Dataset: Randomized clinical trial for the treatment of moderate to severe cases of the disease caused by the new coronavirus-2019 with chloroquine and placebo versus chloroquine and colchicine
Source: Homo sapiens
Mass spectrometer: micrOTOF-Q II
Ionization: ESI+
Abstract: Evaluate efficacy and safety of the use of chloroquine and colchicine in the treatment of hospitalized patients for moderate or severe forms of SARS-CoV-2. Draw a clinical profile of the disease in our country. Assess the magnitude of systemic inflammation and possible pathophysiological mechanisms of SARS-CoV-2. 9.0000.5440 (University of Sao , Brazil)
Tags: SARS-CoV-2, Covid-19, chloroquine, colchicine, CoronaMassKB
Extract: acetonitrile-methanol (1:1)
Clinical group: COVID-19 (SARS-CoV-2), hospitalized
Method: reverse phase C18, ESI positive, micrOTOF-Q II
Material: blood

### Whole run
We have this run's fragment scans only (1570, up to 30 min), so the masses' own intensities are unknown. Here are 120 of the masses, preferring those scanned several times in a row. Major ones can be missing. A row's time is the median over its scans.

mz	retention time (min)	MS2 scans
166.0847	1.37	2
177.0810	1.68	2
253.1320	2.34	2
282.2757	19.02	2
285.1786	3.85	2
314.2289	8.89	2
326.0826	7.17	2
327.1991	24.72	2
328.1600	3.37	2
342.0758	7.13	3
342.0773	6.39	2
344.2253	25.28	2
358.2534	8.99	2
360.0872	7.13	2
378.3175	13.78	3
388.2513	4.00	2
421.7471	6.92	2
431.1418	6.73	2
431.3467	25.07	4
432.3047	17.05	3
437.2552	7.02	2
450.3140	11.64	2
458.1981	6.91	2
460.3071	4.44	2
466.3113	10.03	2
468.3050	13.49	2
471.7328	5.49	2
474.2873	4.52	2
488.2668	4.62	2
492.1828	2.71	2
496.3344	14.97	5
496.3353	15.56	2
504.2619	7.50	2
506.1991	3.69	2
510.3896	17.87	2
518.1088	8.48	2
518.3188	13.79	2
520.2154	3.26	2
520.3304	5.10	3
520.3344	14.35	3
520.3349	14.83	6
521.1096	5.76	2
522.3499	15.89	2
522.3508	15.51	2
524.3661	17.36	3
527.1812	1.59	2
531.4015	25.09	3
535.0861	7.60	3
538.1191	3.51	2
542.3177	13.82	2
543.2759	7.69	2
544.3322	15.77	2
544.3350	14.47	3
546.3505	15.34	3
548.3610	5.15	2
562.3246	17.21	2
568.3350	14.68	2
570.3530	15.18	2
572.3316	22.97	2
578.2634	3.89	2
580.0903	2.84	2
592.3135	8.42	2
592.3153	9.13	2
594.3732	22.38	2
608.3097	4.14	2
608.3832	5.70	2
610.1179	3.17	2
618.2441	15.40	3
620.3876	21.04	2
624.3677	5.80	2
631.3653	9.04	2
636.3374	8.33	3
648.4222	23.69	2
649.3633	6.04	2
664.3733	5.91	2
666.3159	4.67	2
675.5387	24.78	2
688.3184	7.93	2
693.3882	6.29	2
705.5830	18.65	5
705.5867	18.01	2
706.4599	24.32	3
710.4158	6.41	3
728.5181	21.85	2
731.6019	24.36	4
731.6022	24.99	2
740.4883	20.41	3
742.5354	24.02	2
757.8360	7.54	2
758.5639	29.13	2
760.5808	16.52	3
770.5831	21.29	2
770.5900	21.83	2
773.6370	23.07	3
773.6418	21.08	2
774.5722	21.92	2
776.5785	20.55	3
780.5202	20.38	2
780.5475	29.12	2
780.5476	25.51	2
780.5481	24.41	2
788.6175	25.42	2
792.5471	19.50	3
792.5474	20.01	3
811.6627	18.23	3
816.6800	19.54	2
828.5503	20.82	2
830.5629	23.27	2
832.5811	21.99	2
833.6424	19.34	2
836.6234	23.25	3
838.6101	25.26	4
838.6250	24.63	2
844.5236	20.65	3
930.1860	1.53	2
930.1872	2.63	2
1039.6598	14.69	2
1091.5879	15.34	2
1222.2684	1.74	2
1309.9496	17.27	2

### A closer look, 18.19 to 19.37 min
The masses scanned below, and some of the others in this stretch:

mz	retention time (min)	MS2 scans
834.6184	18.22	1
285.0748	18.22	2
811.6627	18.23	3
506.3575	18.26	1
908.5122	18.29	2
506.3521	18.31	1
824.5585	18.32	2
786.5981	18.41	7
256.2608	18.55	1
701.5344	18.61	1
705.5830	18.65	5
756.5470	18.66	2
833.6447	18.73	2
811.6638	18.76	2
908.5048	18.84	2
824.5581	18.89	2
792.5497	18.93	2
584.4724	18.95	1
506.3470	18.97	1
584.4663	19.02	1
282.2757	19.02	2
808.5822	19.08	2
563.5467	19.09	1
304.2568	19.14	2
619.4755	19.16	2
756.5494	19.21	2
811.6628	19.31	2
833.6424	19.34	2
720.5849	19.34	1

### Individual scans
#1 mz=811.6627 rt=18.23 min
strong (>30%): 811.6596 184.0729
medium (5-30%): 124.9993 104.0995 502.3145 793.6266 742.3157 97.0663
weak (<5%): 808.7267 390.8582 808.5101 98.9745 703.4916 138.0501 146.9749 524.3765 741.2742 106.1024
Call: Lipid: SM 42:3;O2 (C47H91N2O6P, [M+H]+). Sum composition; the individual chains are not resolved.

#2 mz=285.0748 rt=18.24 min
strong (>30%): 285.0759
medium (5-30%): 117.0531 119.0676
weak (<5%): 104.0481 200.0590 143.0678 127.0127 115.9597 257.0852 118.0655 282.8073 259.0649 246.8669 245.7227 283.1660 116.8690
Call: Low-mass fragments fit 118.0655 C8H8N+, 117.0531 C5H9O3+. Formula: undetermined. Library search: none.

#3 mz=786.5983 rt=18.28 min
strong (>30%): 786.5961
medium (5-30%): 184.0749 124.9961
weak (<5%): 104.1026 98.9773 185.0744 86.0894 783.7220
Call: PC 36:2, C44H84NO8P, [M+H]+; phosphatidylcholine by its class-specific fragments. Sum composition; the individual chains are not resolved.

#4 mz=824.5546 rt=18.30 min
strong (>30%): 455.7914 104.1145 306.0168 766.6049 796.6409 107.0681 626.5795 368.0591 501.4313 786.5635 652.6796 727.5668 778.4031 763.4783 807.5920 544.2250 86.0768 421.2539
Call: Composition C44H84KNO8P+; not identified further. This ion alone may not settle the call. Much of the strong signal is not assigned to this ion.

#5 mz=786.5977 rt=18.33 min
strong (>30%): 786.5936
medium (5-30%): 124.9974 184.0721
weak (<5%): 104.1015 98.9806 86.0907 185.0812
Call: Fragments are those of a phosphatidylcholine. Mass fits PC 36:2, C44H84NO8P, as [M+H]+.

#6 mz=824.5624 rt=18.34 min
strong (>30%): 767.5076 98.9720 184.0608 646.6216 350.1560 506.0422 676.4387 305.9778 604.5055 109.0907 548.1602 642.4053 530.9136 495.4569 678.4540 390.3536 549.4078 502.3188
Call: Tentative composition C44H84KNO8P+. This ion alone may not settle the call.

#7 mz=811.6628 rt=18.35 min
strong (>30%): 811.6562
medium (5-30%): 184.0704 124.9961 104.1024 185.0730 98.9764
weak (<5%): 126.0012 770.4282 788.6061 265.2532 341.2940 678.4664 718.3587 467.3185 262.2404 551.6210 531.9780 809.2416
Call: Level 3: SM 42:3;O2 | C47H91N2O6P | [M+H]+. Only the total of carbons and double bonds is known.

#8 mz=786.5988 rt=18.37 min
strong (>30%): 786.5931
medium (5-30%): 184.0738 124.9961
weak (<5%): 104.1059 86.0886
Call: Composition C44H85NO8P+; not identified further. Likely class: Glycerophospholipids.

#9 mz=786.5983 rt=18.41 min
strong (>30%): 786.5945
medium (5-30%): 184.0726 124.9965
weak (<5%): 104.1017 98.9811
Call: Composition C44H85NO8P+; not identified further.

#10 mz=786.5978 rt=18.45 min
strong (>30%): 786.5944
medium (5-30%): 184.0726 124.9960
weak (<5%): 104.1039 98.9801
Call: Composition C44H85NO8P+; not identified further.

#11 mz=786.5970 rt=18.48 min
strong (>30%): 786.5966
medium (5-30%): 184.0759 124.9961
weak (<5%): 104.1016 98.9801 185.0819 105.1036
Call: Composition C44H85NO8P+; not identified further.

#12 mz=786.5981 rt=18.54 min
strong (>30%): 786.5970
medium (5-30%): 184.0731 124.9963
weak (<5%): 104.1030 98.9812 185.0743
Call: [M+H]+ of PC 36:2, C44H84NO8P (rule-based lipid annotation). Sum composition; the individual chains are not resolved.

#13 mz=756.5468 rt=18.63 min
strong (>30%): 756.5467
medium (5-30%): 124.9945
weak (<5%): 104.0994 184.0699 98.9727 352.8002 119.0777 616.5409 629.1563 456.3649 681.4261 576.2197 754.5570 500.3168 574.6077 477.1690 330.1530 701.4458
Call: Tentative composition C42H79NO8P+.

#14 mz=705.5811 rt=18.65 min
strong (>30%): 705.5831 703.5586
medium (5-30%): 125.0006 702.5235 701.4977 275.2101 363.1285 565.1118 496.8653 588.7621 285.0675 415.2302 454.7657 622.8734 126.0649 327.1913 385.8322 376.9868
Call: Formula candidates: C40H82O7P+, score 0.11. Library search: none.

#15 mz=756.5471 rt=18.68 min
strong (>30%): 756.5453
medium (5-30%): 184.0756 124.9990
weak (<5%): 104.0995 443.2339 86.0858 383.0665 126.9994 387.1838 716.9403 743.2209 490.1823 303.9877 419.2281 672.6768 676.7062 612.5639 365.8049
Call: Assigned product ions: 184.0756 C12H10NO+, 124.9990 C2H6O4P+. Probably PC 34:3, C42H78NO8P, as [M+H]+.

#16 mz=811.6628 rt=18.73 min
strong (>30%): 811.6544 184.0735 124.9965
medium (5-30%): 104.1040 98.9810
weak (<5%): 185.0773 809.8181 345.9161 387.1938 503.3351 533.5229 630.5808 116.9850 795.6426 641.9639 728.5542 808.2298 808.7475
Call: Level 3: SM 42:3;O2 | C47H91N2O6P | [M+H]+.

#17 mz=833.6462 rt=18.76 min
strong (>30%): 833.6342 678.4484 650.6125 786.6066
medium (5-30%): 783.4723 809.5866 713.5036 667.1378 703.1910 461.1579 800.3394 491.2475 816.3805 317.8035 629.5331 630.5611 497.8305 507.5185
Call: Elutes with scan 16, and the two masses fit one molecule, C47H91N2O6P, as [M+H]+ there and [M+Na]+ here. The ion is then C47H91N2NaO6P+.

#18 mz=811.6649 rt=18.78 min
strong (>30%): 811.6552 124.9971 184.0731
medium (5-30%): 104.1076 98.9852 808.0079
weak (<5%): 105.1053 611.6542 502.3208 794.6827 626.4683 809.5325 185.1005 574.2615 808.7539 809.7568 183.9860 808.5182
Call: SM 42:3;O2, C47H91N2O6P, [M+H]+; sphingomyelin by its class-specific fragments. Sum composition; the individual chains are not resolved.

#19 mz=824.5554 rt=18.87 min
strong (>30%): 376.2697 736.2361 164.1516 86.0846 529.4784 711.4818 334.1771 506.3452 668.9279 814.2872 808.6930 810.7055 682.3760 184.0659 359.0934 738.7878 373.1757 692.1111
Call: Tentative composition C44H84KNO8P+. This ion alone may not settle the call.

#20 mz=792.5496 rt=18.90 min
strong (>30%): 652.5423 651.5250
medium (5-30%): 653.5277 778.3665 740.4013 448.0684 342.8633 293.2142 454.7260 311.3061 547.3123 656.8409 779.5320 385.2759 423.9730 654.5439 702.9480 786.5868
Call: [M+H]+ of PE 40:6, C45H78NO8P (rule-based lipid annotation). Sum composition; the individual chains are not resolved.

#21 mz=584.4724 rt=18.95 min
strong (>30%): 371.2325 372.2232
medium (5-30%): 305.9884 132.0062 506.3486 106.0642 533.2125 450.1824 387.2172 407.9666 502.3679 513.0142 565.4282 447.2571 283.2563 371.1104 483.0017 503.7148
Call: Formula candidates: C32H68NNaO4P+, score 0.09. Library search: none.

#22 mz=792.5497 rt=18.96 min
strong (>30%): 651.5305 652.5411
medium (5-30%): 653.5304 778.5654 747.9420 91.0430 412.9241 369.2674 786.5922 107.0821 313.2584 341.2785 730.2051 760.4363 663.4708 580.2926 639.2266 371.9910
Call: Peaks explained: 663.4708 C39H68O6P+, 652.5411 C39H75NO4P+. Level 3: PE 40:6 | C45H78NO8P | [M+H]+. Only the total of carbons and double bonds is known.

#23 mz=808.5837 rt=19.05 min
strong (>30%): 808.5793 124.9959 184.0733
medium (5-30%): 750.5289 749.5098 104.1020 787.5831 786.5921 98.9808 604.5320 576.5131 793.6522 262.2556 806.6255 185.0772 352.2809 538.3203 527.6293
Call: Mass differences fit C3H9N to 749.5098. Composition C44H84NNaO8P+; not identified further. This ion alone may not settle the call.

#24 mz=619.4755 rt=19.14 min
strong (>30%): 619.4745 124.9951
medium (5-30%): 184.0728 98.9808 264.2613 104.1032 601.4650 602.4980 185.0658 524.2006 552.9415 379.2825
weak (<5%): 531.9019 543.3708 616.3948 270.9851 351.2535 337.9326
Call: Fragments: 601.4650 C33H66N2O5P+, 184.0728 C5H15NO4P+. Fragments are those of a sphingomyelin. Mass fits SM 28:1;O2, C33H67N2O6P, as [M+H]+.

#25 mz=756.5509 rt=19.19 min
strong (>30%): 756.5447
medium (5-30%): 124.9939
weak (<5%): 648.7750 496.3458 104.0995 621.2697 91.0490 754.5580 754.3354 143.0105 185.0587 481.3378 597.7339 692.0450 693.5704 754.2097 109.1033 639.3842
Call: Tentative composition C42H79NO8P+.

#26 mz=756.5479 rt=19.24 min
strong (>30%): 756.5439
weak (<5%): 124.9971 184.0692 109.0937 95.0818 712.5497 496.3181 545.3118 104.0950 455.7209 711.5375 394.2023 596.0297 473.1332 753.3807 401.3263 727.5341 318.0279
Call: Tentative composition C42H79NO8P+. This scan alone may not settle the call.

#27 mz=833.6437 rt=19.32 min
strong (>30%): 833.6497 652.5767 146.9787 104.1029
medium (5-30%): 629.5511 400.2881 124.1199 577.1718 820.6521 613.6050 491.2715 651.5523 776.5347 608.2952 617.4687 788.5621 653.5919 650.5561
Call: Tentative composition C47H91N2NaO6P+. This ion alone may not settle the call.

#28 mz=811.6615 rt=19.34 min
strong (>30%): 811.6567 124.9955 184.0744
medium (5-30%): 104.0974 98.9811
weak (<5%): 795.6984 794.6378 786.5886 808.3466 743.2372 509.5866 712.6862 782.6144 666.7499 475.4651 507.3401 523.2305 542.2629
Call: [M+H]+ of SM 42:3;O2, C47H91N2O6P (rule-based lipid annotation). Only the total of carbons and double bonds is known.

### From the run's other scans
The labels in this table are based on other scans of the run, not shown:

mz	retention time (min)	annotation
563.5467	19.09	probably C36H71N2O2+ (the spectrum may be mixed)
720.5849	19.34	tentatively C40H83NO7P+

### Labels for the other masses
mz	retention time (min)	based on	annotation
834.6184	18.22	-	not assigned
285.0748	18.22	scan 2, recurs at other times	not assigned (perhaps background, or a peak's tail)
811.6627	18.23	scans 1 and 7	SM 42:3;O2, C47H91N2O6P [M+H]+
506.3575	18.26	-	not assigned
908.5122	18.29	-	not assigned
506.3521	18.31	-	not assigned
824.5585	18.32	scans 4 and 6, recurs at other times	probably C44H84KNO8P+ (the spectrum may be mixed) (perhaps background, or a peak's tail)
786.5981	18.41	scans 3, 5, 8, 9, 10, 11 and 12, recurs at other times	PC 36:2, C44H84NO8P [M+H]+ (perhaps background, or a peak's tail)
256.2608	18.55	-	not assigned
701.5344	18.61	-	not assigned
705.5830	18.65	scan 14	not assigned
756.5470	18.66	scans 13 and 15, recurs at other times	likely PC 34:3, C42H78NO8P [M+H]+ (perhaps background, or a peak's tail)
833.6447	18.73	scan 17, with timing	probably [M+Na]+ of the molecule that gives 811.6638 (SM 42:3;O2)
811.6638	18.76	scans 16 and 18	SM 42:3;O2, C47H91N2O6P [M+H]+
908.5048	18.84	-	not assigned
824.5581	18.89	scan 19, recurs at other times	tentatively C44H84KNO8P+ (perhaps background, or a peak's tail)
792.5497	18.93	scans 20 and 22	PE 40:6, C45H78NO8P [M+H]+
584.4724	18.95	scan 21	not assigned
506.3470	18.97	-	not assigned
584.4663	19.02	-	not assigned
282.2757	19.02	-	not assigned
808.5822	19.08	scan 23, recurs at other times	probably C44H84NNaO8P+ (perhaps background, or a peak's tail)
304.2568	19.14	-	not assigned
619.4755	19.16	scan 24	SM 28:1;O2, C33H67N2O6P [M+H]+
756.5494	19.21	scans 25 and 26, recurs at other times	tentatively C42H79NO8P+ (perhaps background, or a peak's tail)
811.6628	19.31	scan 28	SM 42:3;O2, C47H91N2O6P [M+H]+
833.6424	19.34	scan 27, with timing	probably [M+Na]+ of the molecule that gives 811.6628 (SM 42:3;O2)

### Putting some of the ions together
- At 18.76 min, 2 masses probably come from one molecule, SM 42:3;O2 (C47H91N2O6P): 811.6638 [M+H]+ and 833.6447 [M+Na]+.
- At 19.31 min, 2 masses probably come from one molecule, SM 42:3;O2 (C47H91N2O6P): 811.6628 [M+H]+ and 833.6424 [M+Na]+.